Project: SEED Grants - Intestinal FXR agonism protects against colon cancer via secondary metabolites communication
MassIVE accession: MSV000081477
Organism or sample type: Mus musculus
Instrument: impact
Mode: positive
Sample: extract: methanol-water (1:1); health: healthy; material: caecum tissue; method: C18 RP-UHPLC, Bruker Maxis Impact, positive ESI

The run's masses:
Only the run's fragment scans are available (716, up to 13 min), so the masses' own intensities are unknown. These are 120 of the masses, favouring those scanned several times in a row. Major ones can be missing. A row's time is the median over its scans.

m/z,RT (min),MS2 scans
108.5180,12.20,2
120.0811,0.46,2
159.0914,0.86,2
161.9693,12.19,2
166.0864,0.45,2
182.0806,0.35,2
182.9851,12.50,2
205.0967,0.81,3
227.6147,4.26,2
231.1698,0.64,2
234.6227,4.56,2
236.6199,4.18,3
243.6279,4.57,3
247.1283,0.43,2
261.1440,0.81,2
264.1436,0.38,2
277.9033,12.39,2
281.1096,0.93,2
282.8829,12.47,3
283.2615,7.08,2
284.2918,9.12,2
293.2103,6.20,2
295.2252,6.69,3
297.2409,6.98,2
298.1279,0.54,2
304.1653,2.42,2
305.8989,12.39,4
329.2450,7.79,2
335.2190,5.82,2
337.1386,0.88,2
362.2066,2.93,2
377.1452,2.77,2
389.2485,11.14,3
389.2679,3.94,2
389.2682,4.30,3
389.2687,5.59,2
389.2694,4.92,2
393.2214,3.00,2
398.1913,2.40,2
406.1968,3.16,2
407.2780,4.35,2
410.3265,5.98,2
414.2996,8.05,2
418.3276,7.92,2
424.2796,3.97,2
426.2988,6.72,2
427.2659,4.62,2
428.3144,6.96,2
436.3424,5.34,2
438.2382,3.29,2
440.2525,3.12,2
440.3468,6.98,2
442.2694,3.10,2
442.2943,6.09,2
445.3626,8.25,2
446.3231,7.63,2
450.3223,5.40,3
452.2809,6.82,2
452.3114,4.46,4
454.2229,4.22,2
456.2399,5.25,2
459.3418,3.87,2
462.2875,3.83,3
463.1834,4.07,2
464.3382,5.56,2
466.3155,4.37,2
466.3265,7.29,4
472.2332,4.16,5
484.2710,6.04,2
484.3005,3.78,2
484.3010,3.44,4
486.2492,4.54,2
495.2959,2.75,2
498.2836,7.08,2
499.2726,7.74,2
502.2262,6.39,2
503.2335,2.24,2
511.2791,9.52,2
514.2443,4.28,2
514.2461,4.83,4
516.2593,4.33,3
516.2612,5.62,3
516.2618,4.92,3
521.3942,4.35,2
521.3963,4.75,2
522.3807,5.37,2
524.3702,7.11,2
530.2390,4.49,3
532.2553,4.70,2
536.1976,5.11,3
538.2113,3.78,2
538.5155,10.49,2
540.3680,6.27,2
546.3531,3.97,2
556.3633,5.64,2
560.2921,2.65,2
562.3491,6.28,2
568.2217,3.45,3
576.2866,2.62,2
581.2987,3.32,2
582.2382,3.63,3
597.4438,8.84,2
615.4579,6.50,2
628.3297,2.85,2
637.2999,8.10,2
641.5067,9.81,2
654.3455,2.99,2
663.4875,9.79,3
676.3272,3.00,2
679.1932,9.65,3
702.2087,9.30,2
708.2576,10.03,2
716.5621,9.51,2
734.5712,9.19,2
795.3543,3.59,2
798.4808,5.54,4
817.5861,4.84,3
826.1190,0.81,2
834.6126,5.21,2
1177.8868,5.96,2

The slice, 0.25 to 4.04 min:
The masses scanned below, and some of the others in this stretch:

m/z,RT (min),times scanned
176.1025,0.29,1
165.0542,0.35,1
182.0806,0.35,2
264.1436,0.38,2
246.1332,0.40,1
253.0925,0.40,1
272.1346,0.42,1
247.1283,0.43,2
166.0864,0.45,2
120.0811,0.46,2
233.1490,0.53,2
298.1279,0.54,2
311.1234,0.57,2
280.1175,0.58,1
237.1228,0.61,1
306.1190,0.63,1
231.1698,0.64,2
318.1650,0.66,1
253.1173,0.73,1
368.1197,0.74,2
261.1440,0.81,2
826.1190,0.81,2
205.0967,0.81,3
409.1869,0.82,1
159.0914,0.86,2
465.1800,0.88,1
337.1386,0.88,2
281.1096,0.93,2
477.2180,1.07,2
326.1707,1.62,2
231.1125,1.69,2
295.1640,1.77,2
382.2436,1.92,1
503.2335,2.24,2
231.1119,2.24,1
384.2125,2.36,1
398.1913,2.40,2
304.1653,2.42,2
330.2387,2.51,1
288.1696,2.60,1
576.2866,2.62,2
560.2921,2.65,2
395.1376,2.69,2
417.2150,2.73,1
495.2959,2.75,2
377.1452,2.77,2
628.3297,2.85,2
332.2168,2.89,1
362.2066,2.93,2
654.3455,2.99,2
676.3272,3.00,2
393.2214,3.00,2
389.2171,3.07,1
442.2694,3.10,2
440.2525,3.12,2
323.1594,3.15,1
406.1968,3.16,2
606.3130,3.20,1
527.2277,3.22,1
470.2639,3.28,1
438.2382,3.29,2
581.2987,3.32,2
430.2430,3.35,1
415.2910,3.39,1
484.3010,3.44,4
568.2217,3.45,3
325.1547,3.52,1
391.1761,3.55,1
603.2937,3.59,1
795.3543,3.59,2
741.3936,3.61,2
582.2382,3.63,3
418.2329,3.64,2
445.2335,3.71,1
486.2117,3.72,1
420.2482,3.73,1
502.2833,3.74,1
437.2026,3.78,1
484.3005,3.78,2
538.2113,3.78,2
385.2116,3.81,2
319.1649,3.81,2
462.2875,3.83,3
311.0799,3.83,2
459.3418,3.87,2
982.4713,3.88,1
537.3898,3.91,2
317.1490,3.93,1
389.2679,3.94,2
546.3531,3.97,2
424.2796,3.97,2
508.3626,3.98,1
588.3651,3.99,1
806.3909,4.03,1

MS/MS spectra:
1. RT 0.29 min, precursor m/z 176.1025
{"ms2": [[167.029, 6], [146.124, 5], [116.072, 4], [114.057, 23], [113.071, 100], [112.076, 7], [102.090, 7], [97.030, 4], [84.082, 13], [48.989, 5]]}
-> Likely Citrulline, NC(=O)NCCCC(N)C(=O)O or a close isomer (C6H13N3O3, [M+H]+). Estimated probability 0.72. Likely class: Carboxylic acids and derivatives.
Candidates for C6H13N3O3 [M+H]+, with the chance of each:
Citrulline, NC(=O)NCCCC(N)C(=O)O: 0.46
none of these: 0.54
Peak assignments:
116.072 = C5H10NO2+ loss of CH4N2O
114.057 = C5H8NO2+ loss of CH6N2O
113.071 = C5H9N2O+ loss of CH5NO2
102.090 = C5H12NO+ loss of CH2N2O2
97.030 = C5H5O2+
84.082 = C5H10N+ loss of CH4N2O3

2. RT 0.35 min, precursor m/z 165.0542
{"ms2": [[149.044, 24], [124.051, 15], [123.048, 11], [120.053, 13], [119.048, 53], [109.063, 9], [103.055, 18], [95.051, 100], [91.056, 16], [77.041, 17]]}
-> Ion formula C9H9O3+; adduct and structure open. A better scan would help confirm this. Estimated probability 0.98.
Peak assignments:
119.048 = C8H7O+ loss of CH2O2
109.063 = C7H9O+ loss of C2O2
103.055 = C8H7+ loss of CH2O3
95.051 = C6H7O+ loss of C3H2O2
91.056 = C7H7+ loss of C2H2O3

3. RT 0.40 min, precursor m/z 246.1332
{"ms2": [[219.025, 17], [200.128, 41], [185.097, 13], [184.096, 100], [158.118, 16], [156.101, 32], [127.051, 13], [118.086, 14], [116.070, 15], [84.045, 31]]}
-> Ion C11H20NO5+, likely [M+H]+ of C11H19NO5; structure open. Estimated probability 0.79.
Peak assignments:
200.128 = C10H18NO3+ loss of CH2O2
184.096 = C9H14NO3+ loss of C2H6O2
158.118 = C8H16NO2+ loss of C3H4O3
156.101 = C8H14NO2+ loss of C3H6O3
118.086 = C5H12NO2+
116.070 = C5H10NO2+
84.045 = C4H6NO+

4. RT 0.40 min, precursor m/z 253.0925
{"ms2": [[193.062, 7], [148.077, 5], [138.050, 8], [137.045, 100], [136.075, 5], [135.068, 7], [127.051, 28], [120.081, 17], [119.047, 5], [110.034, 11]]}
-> Ion C10H13N4O4+, likely [M+H]+ of C10H12N4O4; structure open. A better scan would help confirm this. Estimated probability 0.82.
Candidates for C10H12N4O4 [M+H]+, with the chance of each:
Deoxyinosine, O=c1[nH]cnc2c1ncn2C1CC(O)C(CO)O1: 0.25
O=c1[nH]cnc2c1ncn2C1OC(CO)CC1O: 0.11
O=c1[nH]cnc2c1ncn2C1COC(CO)C1O: 0.06
O=c1[nH]cnc2c1cnn2C1OC(CO)CC1O: 0.03
none of these: 0.55
Peak assignments:
193.062 = C9H9N2O3+ loss of CH4N2O
148.077 = C9H10NO+
137.045 = C5H5N4O+
136.075 = C8H10NO+
127.051 = C5H7N2O2+
120.081 = C8H10N+
110.034 = C4H4N3O+

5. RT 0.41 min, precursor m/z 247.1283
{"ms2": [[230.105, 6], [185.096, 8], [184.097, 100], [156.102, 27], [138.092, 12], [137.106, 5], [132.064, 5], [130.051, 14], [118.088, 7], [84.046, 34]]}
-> [M+H]+ of C10H18N2O5; best candidate, uncertain: gamma-glutamylvaline, CC(C)C(NC(=O)CCC(N)C(=O)O)C(=O)O. Estimated probability 0.52. Likely class: Carboxylic acids and derivatives.
Candidates for C10H18N2O5 [M+H]+, with the chance of each:
gamma-glutamylvaline, CC(C)C(NC(=O)CCC(N)C(=O)O)C(=O)O: 0.52
2-amino-5-[[(1S)-1-carboxybutyl]amino]-5-oxopentanoic acid, CCCC(NC(=O)CCC(N)C(=O)O)C(=O)O: 0.04
H-glu-val-oh, CC(C)C(NC(=O)C(N)CCC(=O)O)C(=O)O: 0.03
none of these: 0.41
Peak assignments:
230.105 = C10H16NO5+ loss of NH3
184.097 = C9H14NO3+ loss of CH5NO2
156.102 = C8H14NO2+ loss of C2H5NO3
138.092 = C8H12NO+
137.106 = C8H13N2+
132.064 = C5H10NO3+
130.051 = C5H8NO3+
118.088 = C5H12NO2+
84.046 = C4H6NO+

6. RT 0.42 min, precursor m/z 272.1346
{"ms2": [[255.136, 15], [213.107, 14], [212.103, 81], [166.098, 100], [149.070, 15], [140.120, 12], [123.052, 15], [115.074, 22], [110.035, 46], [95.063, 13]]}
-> Ion formula probably C10H18N5O4+. Estimated probability 0.69.
Peak assignments:
212.103 = C9H14N3O3+ loss of CH4N2O
166.098 = C8H12N3O+
149.070 = C8H9N2O+
110.035 = C4H4N3O+

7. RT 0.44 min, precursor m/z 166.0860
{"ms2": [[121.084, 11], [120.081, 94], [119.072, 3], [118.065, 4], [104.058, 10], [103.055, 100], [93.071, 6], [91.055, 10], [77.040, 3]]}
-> [M+H]+ of C9H11NO2; best candidate, uncertain: Phenylalanine, NC(Cc1ccccc1)C(=O)O. Estimated probability 0.67.
Candidates for C9H11NO2 [M+H]+, with the chance of each:
Phenylalanine, NC(Cc1ccccc1)C(=O)O: 0.67
none of these: 0.33
Peak assignments:
120.081 = C8H10N+ loss of CH2O2
103.055 = C8H7+ loss of CH5NO2
93.071 = C7H9+ loss of C2H3NO2
91.055 = C7H7+ loss of C2H5NO2

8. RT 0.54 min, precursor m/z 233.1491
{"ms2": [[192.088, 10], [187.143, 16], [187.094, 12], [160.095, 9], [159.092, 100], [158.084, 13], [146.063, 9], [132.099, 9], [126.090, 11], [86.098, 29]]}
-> Ion formula probably C10H21N2O4+.

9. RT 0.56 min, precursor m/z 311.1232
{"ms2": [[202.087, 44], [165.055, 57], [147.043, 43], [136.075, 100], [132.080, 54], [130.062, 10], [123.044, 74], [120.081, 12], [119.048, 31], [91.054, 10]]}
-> Likely Glutamyltyrosine, NC(CCC(=O)NC(Cc1ccc(O)cc1)C(=O)O)C(=O)O (C14H18N2O6, [M+H]+). Estimated probability 0.86. Likely class: Carboxylic acids and derivatives.
Candidates for C14H18N2O6 [M+H]+, with the chance of each:
Glutamyltyrosine, NC(CCC(=O)NC(Cc1ccc(O)cc1)C(=O)O)C(=O)O: 0.86
none of these: 0.14
Peak assignments:
202.087 = C12H12NO2+
165.055 = C9H9O3+ (piece *C(Cc1ccc(O)cc1)C(=O)O)
147.043 = C9H7O2+
136.075 = C8H10NO+ tyrosine immonium
132.080 = C9H10N+
123.044 = C7H7O2+
120.081 = C8H10N+ phenylalanine immonium
119.048 = C8H7O+
91.054 = C7H7+ benzyl/tropylium

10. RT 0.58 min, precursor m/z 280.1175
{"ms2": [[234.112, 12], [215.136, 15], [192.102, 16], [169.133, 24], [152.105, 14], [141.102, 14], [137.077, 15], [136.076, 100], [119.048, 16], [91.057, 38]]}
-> Ion C14H18NO5+, likely [M+H]+ of C14H17NO5; structure open. Estimated probability 0.80. Likely class: Carboxylic acids and derivatives.
Peak assignments:
234.112 = C13H16NO3+ loss of CH2O2
192.102 = C11H14NO2+ loss of C3H4O3
152.105 = C9H14NO+
136.076 = C8H10NO+
119.048 = C8H7O+

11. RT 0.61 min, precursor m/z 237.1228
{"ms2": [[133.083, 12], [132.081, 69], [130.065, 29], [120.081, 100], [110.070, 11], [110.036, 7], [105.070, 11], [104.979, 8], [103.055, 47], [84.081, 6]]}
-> Ion C12H17N2O3+, likely [M+H]+ of C12H16N2O3; structure open. Estimated probability 0.88.
Candidates for C12H16N2O3 [M+H]+, with the chance of each:
2-[(3-amino-3-oxopropyl)amino]-3-phenylpropanoic acid, NC(=O)CCNC(Cc1ccccc1)C(=O)O: 0.08
beta-Ala-Phe, NCCC(=O)NC(Cc1ccccc1)C(=O)O: 0.04
none of these: 0.88
Peak assignments:
132.081 = C9H10N+
130.065 = C9H8N+
120.081 = C8H10N+
105.070 = C8H9+
103.055 = C8H7+
84.081 = C5H10N+

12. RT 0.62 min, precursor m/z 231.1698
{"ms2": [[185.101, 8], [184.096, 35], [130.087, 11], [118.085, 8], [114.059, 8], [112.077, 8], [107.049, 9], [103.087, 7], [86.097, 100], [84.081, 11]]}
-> Ion C11H23N2O3+, likely [M+H]+ of C11H22N2O3; structure open. Estimated probability 0.79. Likely class: Carboxylic acids and derivatives.
Peak assignments:
130.087 = C6H12NO2+
118.085 = C5H12NO2+
112.077 = C6H10NO+
107.049 = C7H7O+
103.087 = C4H11N2O+
86.097 = C5H12N+
84.081 = C5H10N+

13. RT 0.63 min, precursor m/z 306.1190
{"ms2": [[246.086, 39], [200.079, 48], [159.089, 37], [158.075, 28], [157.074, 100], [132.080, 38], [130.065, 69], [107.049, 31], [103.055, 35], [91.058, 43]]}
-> No confident match or formula.

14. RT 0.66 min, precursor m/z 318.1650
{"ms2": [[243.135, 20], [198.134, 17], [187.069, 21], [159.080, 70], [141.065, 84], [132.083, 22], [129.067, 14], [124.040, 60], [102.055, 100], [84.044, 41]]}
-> Ion formula probably C13H24N3O6+. A better scan would help confirm this. Estimated probability 0.87.
Candidates for C13H23N3O6 [M+H]+, with the chance of each:
CC(C)CC(NC(=O)CNC(=O)CCC(N)C(=O)O)C(=O)O (in silico): 0.09
Glu-Gly-Leu, CC(C)CC(NC(=O)CNC(=O)C(N)CCC(=O)O)C(=O)O: 0.08
Glu-Gly-Ile, CCC(C)C(NC(=O)CNC(=O)C(N)CCC(=O)O)C(=O)O: 0.04
none of these: 0.79
Peak assignments:
243.135 = C11H19N2O4+ loss of C2H5NO2
187.069 = C7H11N2O4+
159.080 = C11H11O+
141.065 = C6H9N2O2+
129.067 = C5H9N2O2+
124.040 = C6H6NO2+
102.055 = C4H8NO2+
84.044 = C4H6NO+

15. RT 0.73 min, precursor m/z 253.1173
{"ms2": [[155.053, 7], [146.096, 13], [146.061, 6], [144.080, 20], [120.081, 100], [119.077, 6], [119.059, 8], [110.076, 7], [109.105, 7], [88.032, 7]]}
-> Ion formula probably C12H17N2O4+. Estimated probability 0.54.
Peak assignments:
146.096 = C10H12N+
146.061 = C9H8NO+
144.080 = C10H10N+
120.081 = C8H10N+
119.059 = C7H7N2+

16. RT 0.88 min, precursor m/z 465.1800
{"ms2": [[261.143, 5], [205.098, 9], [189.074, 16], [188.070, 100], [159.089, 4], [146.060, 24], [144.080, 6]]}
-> Ion formula probably C21H29N4O6S+. Estimated probability 0.61.
Candidates for C21H28N4O6S [M+H]+, with the chance of each:
CSCCC(NC(=O)C(N)CCC(=O)O)C(=O)NC(Cc1c[nH]c2ccccc12)C(=O)O: 0.15
CSCCC(N)C(=O)NC(CCC(=O)O)C(=O)NC(Cc1c[nH]c2ccccc12)C(=O)O: 0.10
none of these: 0.75
Peak assignments:
188.070 = C11H10NO2+
146.060 = C9H8NO+
144.080 = C10H10N+

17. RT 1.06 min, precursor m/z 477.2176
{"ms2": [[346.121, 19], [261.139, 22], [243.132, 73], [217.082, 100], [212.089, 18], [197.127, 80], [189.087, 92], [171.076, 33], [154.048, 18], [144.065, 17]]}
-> Ion C19H33N4O10+, likely [M+H]+ of C19H32N4O10; structure open. A better scan would help confirm this. Estimated probability 0.87.
Peak assignments:
346.121 = C13H20N3O8+
261.139 = C18H17N2+
217.082 = C8H13N2O5+
197.127 = C10H17N2O2+
189.087 = C7H13N2O4+
171.076 = C7H11N2O3+
144.065 = C6H10NO3+

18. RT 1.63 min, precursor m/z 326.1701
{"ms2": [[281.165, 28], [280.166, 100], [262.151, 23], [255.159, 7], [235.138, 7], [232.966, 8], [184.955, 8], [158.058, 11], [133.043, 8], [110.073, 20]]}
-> Ion C15H24N3O5+, likely [M+H]+ of C15H23N3O5; structure open. Estimated probability 0.76. Likely class: Carboxylic acids and derivatives. A better scan would help confirm this.
Candidates for C15H23N3O5 [M+H]+, with the chance of each:
O=C(O)CCCCCCCC(=O)NC(Cc1cnc[nH]1)C(=O)O (in silico): 0.14
none of these: 0.86
Peak assignments:
280.166 = C14H22N3O3+ loss of CH2O2
255.159 = C14H23O4+ loss of CHN3O
158.058 = C10H8NO+

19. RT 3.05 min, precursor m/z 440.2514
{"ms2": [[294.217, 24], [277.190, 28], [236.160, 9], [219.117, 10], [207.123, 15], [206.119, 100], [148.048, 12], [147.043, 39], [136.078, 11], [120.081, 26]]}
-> Ion C25H34N3O4+, likely [M+H]+ of C25H33N3O4; structure open. Estimated probability 0.76.
Candidates for C25H33N3O4 [M+H]+, with the chance of each:
O=C(C=Cc1ccc(O)cc1)NCCCCNCCCNC(=O)CCc1ccc(O)cc1 (in silico): 0.20
none of these: 0.80
Peak assignments:
294.217 = C16H28N3O2+
277.190 = C16H25N2O2+
236.160 = C9H22N3O4+
219.117 = C17H15+
206.119 = C12H16NO2+
147.043 = C9H7O2+
120.081 = C8H10N+

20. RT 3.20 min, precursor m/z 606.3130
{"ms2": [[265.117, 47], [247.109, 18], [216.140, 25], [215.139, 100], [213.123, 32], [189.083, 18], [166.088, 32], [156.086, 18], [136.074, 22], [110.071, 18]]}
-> Not annotated.

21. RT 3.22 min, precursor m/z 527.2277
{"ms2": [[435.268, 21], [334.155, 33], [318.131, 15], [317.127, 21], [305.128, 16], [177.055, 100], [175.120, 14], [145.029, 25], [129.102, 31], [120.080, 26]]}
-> Ion formula probably C30H31N4O5+. Estimated probability 0.52.
Peak assignments:
305.128 = C19H17N2O2+
177.055 = C10H9O3+
145.029 = C9H5O2+
129.102 = C6H13N2O+
120.080 = C8H10N+

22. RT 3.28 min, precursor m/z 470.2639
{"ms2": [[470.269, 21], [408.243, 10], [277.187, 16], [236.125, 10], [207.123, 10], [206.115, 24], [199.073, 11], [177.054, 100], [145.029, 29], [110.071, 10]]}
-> Ion formula probably C26H36N3O5+. Estimated probability 0.54.
Peak assignments:
207.123 = C9H19O5+
177.054 = C10H9O3+
145.029 = C9H5O2+
110.071 = C5H8N3+

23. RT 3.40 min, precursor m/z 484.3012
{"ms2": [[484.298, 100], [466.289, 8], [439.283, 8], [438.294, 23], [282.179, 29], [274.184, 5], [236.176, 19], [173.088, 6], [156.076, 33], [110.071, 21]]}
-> Losses from the precursor: H2O to 466.289, CH3NO to 439.283, CH2O2 to 438.294.

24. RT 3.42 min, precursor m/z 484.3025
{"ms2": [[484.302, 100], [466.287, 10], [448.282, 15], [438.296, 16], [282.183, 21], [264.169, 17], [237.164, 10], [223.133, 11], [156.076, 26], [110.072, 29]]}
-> Losses from the precursor: 2 H2O to 448.282, CH2O2 to 438.296. Candidate ion formulas, none certain: C24H42N3O7+ 0.23.

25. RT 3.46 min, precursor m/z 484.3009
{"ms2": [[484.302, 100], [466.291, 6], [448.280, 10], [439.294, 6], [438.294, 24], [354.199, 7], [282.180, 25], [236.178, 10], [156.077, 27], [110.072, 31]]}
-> Losses from the precursor: H2O to 466.291, 2 H2O to 448.280, CH2O2 to 438.294.

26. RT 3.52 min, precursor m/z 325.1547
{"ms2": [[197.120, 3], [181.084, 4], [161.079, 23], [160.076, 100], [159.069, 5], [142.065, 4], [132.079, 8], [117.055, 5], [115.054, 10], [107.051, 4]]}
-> [M+H]+ of C19H20N2O3; best candidate, uncertain: O=C(CCc1ccc(O)cc1)NCCc1c[nH]c2ccc(O)cc12. Estimated probability 0.70. Likely class: Indoles and derivatives.
Candidates for C19H20N2O3 [M+H]+, with the chance of each:
O=C(CCc1ccc(O)cc1)NCCc1c[nH]c2ccc(O)cc12: 0.70
none of these: 0.30
Peak assignments:
160.076 = C10H10NO+
132.079 = C9H10N+
117.055 = C5H9O3+
115.054 = C9H7+

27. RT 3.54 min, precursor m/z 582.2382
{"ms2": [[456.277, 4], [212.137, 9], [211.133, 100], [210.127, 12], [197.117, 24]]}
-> Ion formula probably C27H37N5NaO6S+. This ion alone may not settle the call. Estimated probability 0.56.
Peak assignments:
211.133 = C12H19O3+

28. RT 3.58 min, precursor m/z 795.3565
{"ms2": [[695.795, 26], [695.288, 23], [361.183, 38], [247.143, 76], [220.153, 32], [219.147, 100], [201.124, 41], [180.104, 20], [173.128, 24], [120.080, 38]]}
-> No confident match or formula.

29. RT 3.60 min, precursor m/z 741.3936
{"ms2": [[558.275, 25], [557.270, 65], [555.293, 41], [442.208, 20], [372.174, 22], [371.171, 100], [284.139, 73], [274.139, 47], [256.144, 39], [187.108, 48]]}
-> Ion C36H53N8O9+, likely [M+H]+ of C36H52N8O9; structure open. Estimated probability 0.96.
Candidates for C36H52N8O9 [M+H]+, with the chance of each:
CCC(C)C(NC(=O)C(C)N)C(=O)N1CCCC1C(=O)NC(Cc1c[nH]c2ccccc12)C(=O)NC(CO)C(=O)N1CCCC1C(=O)NC(C)C(=O)O (in silico): 0.12
none of these: 0.88
Peak assignments:
284.139 = C16H18N3O2+
256.144 = C15H18N3O+
187.108 = C8H15N2O3+

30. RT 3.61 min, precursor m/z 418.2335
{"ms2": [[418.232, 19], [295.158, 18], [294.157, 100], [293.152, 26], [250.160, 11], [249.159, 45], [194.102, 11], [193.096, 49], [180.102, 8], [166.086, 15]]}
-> Candidate ion formulas, none certain: C20H37NO6P+ 0.34; C22H32N3O5+ 0.16.

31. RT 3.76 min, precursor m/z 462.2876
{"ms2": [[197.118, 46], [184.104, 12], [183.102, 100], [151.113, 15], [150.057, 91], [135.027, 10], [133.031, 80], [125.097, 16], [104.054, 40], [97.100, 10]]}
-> Ion formula probably C23H44NO6S+. A better scan would help confirm this. Estimated probability 0.69.
Peak assignments:
197.118 = C11H17O3+
183.102 = C10H15O3+
151.113 = C10H15O+
150.057 = C5H12NO2S+
135.027 = C8H7S+
133.031 = C5H9O2S+
125.097 = C8H13O+
104.054 = C4H10NS+
97.100 = C7H13+

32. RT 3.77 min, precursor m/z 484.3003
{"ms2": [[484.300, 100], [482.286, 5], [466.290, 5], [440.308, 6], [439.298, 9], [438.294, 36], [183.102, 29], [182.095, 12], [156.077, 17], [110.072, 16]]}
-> Losses from the precursor: H2O to 466.290, CO2 to 440.308, CH2O2 to 438.294. Candidate ion formulas, none certain: C24H42N3O7+ 0.44.

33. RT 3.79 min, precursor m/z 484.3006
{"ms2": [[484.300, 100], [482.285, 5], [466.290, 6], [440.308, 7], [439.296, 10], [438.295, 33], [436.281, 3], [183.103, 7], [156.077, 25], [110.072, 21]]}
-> Ion formula probably C24H42N3O7+. Estimated probability 0.66. Likely class: Carboxylic acids and derivatives.
Peak assignments:
484.300 = precursor
466.290 = C24H40N3O6+ loss of H2O
440.308 = C23H42N3O5+ loss of CO2
438.295 = C23H40N3O5+ loss of CH2O2
436.281 = C23H38N3O5+ loss of CH4O2
183.103 = C10H15O3+
156.077 = C6H10N3O2+
110.072 = C5H8N3+

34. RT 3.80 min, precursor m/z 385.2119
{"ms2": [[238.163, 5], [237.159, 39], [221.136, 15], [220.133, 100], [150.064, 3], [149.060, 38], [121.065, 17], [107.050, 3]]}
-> Ion formula C22H29N2O4+; adduct and structure open. Estimated probability 0.99.
Peak assignments:
237.159 = C13H21N2O2+
220.133 = C13H18NO2+
149.060 = C9H9O2+
121.065 = C8H9O+

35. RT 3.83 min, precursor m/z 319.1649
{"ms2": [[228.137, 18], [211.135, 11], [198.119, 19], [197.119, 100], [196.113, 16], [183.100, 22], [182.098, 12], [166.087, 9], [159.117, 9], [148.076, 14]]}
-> Ion C17H23N2O4+, likely [M+H]+ of C17H22N2O4; structure open. A better scan would help confirm this. Estimated probability 0.72.
Peak assignments:
228.137 = C15H18NO+ loss of C2H5NO3
196.113 = C14H14N+
183.100 = C10H15O3+
182.098 = C13H12N+
166.087 = C9H12NO2+
159.117 = C12H15+
148.076 = C9H10NO+

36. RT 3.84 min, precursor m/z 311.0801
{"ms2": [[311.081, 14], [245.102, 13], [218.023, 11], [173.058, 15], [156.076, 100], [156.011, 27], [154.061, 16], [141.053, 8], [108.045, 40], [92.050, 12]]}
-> Likely Sulfadimethoxine, COc1cc(NS(=O)(=O)c2ccc(N)cc2)nc(OC)n1 (C12H14N4O4S, [M+H]+). Estimated probability 0.78. Likely class: Benzene and substituted derivatives.
Candidates for C12H14N4O4S [M+H]+, with the chance of each:
Sulfadimethoxine, COc1cc(NS(=O)(=O)c2ccc(N)cc2)nc(OC)n1: 0.78
sulphamoprine, COc1cc(OC)nc(NS(=O)(=O)c2ccc(N)cc2)n1: 0.09
Sulfadoxine, COc1ncnc(NS(=O)(=O)c2ccc(N)cc2)c1OC: 0.05
none of these: 0.08
Peak assignments:
311.081 = precursor
245.102 = C12H13N4O2+ loss of H2O2S
218.023 = C6H8N3O4S+ (piece *S(=O)(=O)Nc1cc(OC)nc(OC)n1)
156.076 = C6H10N3O2+ (piece *Nc1cc(OC)nc(OC)n1)
156.011 = C6H6NO2S+ (piece *S(=O)(=O)c1ccc(N)cc1)
154.061 = C6H8N3O2+ (piece *Nc1cc(OC)nc(OC)n1)
108.045 = C6H6NO+
92.050 = C6H6N+ (piece *c1ccc(N)cc1)

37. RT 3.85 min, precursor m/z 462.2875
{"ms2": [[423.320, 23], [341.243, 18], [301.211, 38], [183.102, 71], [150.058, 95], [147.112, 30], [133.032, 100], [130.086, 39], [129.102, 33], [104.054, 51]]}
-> Ion formula probably C23H44NO6S+. A better scan would help confirm this. Estimated probability 0.78.
Peak assignments:
183.102 = C10H15O3+
150.058 = C5H12NO2S+
133.032 = C5H9O2S+
130.086 = C6H12NO2+
104.054 = C4H10NS+

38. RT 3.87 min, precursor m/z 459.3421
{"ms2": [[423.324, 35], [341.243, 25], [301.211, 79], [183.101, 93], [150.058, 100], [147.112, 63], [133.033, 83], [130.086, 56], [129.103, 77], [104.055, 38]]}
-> Ion C24H47N2O6+, likely [M+H]+ of C24H46N2O6; structure open. Estimated probability 0.87.
Peak assignments:
423.324 = C24H43N2O4+ loss of 2 H2O
301.211 = C15H29N2O4+
183.101 = C10H15O3+
147.112 = C6H15N2O2+
130.086 = C6H12NO2+
129.103 = C6H13N2O+

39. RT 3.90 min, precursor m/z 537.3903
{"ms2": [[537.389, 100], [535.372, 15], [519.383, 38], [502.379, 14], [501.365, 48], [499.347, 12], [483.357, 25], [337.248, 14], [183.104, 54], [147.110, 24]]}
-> Ion C30H53N2O6+, likely [M+H]+ of C30H52N2O6; structure open. Estimated probability 0.93. Likely class: Steroids and steroid derivatives.
Peak assignments:
537.389 = precursor
519.383 = C30H51N2O5+ loss of H2O
501.365 = C30H49N2O4+ loss of 2 H2O
483.357 = C30H47N2O3+ loss of 3 H2O
337.248 = C19H33N2O3+

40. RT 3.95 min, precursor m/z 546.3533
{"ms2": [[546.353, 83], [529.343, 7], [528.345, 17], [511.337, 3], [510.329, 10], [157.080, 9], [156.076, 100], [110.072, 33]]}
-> Ion C30H48N3O6+, likely [M+H]+ of C30H47N3O6; structure open. Estimated probability 0.98. Likely class: Steroids and steroid derivatives.
Candidates for C30H47N3O6 [M+H]+, with the chance of each:
His-CA, CC(CCC(=O)NC(Cc1cnc[nH]1)C(=O)O)C1CCC2C3C(O)CC4CC(O)CCC4(C)C3CC(O)C12C: 0.14
His-bMCA, CC(CCC(=O)NC(Cc1cnc[nH]1)C(=O)O)C1CCC2C3C(O)C(O)C4CC(O)CCC4(C)C3CCC12C (in silico): 0.08
none of these: 0.78
Peak assignments:
546.353 = precursor
528.345 = C30H46N3O5+ loss of H2O
510.329 = C30H44N3O4+ loss of 2 H2O
156.076 = C6H10N3O2+
110.072 = C5H8N3+

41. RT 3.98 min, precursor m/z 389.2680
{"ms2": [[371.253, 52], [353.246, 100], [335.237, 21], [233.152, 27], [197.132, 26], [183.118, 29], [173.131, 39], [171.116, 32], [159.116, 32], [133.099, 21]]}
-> Ion formula C24H37O4+; adduct and structure open. Estimated probability 0.99. Likely class: Steroids and steroid derivatives.
Peak assignments:
353.246 = C24H33O2+ loss of 2 H2O
335.237 = C24H31O+ loss of 3 H2O
233.152 = C15H21O2+
197.132 = C15H17+
183.118 = C14H15+
173.131 = C13H17+
171.116 = C13H15+
159.116 = C12H15+

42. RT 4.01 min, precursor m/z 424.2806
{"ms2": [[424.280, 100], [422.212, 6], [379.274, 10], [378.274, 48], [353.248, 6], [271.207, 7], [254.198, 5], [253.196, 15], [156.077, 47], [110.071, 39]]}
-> Ion formula probably C22H38N3O5+. Estimated probability 0.61. Likely class: Carboxylic acids and derivatives.
Candidates for C22H37N3O5 [M+H]+, with the chance of each:
O=C(O)CCCCCCCCCCCCCCC(=O)NC(Cc1cnc[nH]1)C(=O)O (in silico): 0.12
none of these: 0.88
Peak assignments:
424.280 = precursor
378.274 = C21H36N3O3+ loss of CH2O2
271.207 = C19H27O+
253.196 = C19H25+
156.077 = C6H10N3O2+
110.071 = C5H8N3+

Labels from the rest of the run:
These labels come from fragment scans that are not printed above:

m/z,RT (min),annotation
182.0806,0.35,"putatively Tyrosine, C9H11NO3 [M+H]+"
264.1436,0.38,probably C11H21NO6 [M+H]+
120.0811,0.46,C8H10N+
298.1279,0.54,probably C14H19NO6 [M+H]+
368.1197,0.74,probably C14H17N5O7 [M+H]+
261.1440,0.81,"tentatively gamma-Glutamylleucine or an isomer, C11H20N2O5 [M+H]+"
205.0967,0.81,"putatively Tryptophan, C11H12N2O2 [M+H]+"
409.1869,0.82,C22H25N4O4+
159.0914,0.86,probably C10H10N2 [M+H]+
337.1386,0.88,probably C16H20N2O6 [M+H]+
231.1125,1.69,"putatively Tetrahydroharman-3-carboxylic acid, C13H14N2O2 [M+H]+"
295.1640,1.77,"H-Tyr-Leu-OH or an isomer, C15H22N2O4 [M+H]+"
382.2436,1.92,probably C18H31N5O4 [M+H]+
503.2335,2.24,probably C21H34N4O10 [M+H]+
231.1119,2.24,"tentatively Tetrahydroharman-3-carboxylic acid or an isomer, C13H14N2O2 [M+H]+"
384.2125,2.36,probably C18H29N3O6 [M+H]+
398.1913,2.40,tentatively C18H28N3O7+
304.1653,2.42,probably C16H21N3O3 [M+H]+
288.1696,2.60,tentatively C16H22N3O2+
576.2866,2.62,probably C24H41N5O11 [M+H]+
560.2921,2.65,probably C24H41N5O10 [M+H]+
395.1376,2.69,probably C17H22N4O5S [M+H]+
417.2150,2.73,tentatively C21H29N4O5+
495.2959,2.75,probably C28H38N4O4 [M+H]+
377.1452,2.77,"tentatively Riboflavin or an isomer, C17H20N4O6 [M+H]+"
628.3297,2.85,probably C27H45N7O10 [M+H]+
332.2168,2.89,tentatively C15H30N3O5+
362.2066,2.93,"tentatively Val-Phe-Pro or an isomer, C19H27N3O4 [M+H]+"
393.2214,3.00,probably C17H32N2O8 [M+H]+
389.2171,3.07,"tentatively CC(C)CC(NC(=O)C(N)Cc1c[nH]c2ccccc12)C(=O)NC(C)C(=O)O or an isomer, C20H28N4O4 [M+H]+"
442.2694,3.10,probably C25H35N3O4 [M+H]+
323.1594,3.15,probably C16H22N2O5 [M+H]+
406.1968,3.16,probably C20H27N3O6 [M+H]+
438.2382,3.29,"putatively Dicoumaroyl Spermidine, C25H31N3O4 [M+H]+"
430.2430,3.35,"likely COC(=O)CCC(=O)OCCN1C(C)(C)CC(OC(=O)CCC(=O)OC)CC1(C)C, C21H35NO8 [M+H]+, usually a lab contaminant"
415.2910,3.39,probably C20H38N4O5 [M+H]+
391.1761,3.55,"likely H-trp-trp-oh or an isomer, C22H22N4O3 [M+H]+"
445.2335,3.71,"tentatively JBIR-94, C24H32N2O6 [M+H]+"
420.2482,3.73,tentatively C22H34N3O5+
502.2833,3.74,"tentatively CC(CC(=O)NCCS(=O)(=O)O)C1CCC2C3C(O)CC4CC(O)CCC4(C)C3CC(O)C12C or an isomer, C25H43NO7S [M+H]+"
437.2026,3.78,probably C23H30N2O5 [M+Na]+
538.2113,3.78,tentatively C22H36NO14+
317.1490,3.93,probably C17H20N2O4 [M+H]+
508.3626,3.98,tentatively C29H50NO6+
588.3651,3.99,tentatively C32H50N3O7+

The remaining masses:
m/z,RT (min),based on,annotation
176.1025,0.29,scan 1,"likely Citrulline or an isomer, C6H13N3O3 [M+H]+"
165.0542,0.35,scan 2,probably C9H9O3+
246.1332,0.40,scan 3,probably C11H19NO5 [M+H]+
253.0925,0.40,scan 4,probably C10H12N4O4 [M+H]+
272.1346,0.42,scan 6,tentatively C10H18N5O4+
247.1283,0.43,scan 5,"tentatively gamma-glutamylvaline, C10H18N2O5 [M+H]+"
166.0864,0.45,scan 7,"tentatively Phenylalanine, C9H11NO2 [M+H]+"
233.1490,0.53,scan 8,tentatively C10H21N2O4+
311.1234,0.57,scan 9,"likely Glutamyltyrosine, C14H18N2O6 [M+H]+"
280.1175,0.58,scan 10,probably C14H17NO5 [M+H]+
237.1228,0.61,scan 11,probably C12H16N2O3 [M+H]+
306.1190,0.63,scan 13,unassigned
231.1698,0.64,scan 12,probably C11H22N2O3 [M+H]+
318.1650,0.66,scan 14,tentatively C13H24N3O6+
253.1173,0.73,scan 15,tentatively C12H17N2O4+
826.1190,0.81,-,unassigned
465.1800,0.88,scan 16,tentatively C21H29N4O6S+
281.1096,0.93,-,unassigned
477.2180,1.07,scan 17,probably C19H32N4O10 [M+H]+
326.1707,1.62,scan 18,probably C15H23N3O5 [M+H]+
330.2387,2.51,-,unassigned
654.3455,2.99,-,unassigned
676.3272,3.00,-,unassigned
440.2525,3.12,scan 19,probably C25H33N3O4 [M+H]+
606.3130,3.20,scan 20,unassigned
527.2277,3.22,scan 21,tentatively C30H31N4O5+
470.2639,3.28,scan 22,tentatively C26H36N3O5+
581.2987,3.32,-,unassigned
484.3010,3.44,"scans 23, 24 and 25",unassigned
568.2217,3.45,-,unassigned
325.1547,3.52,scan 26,"tentatively O=C(CCc1ccc(O)cc1)NCCc1c[nH]c2ccc(O)cc12, C19H20N2O3 [M+H]+"
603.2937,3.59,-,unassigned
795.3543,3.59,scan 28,unassigned
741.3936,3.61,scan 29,probably C36H52N8O9 [M+H]+
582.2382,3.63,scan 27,tentatively C27H37N5NaO6S+
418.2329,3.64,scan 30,unassigned
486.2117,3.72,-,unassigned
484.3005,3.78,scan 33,tentatively C24H42N3O7+
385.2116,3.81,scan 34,C22H29N2O4+
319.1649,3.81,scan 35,probably C17H22N2O4 [M+H]+
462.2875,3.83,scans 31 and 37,tentatively C23H44NO6S+
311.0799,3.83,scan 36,"likely Sulfadimethoxine, C12H14N4O4S [M+H]+, often an added standard"
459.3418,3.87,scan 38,probably C24H46N2O6 [M+H]+
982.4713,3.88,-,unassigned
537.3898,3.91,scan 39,probably C30H52N2O6 [M+H]+
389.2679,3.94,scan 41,C24H37O4+
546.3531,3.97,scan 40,probably C30H47N3O6 [M+H]+
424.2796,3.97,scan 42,tentatively C22H38N3O5+
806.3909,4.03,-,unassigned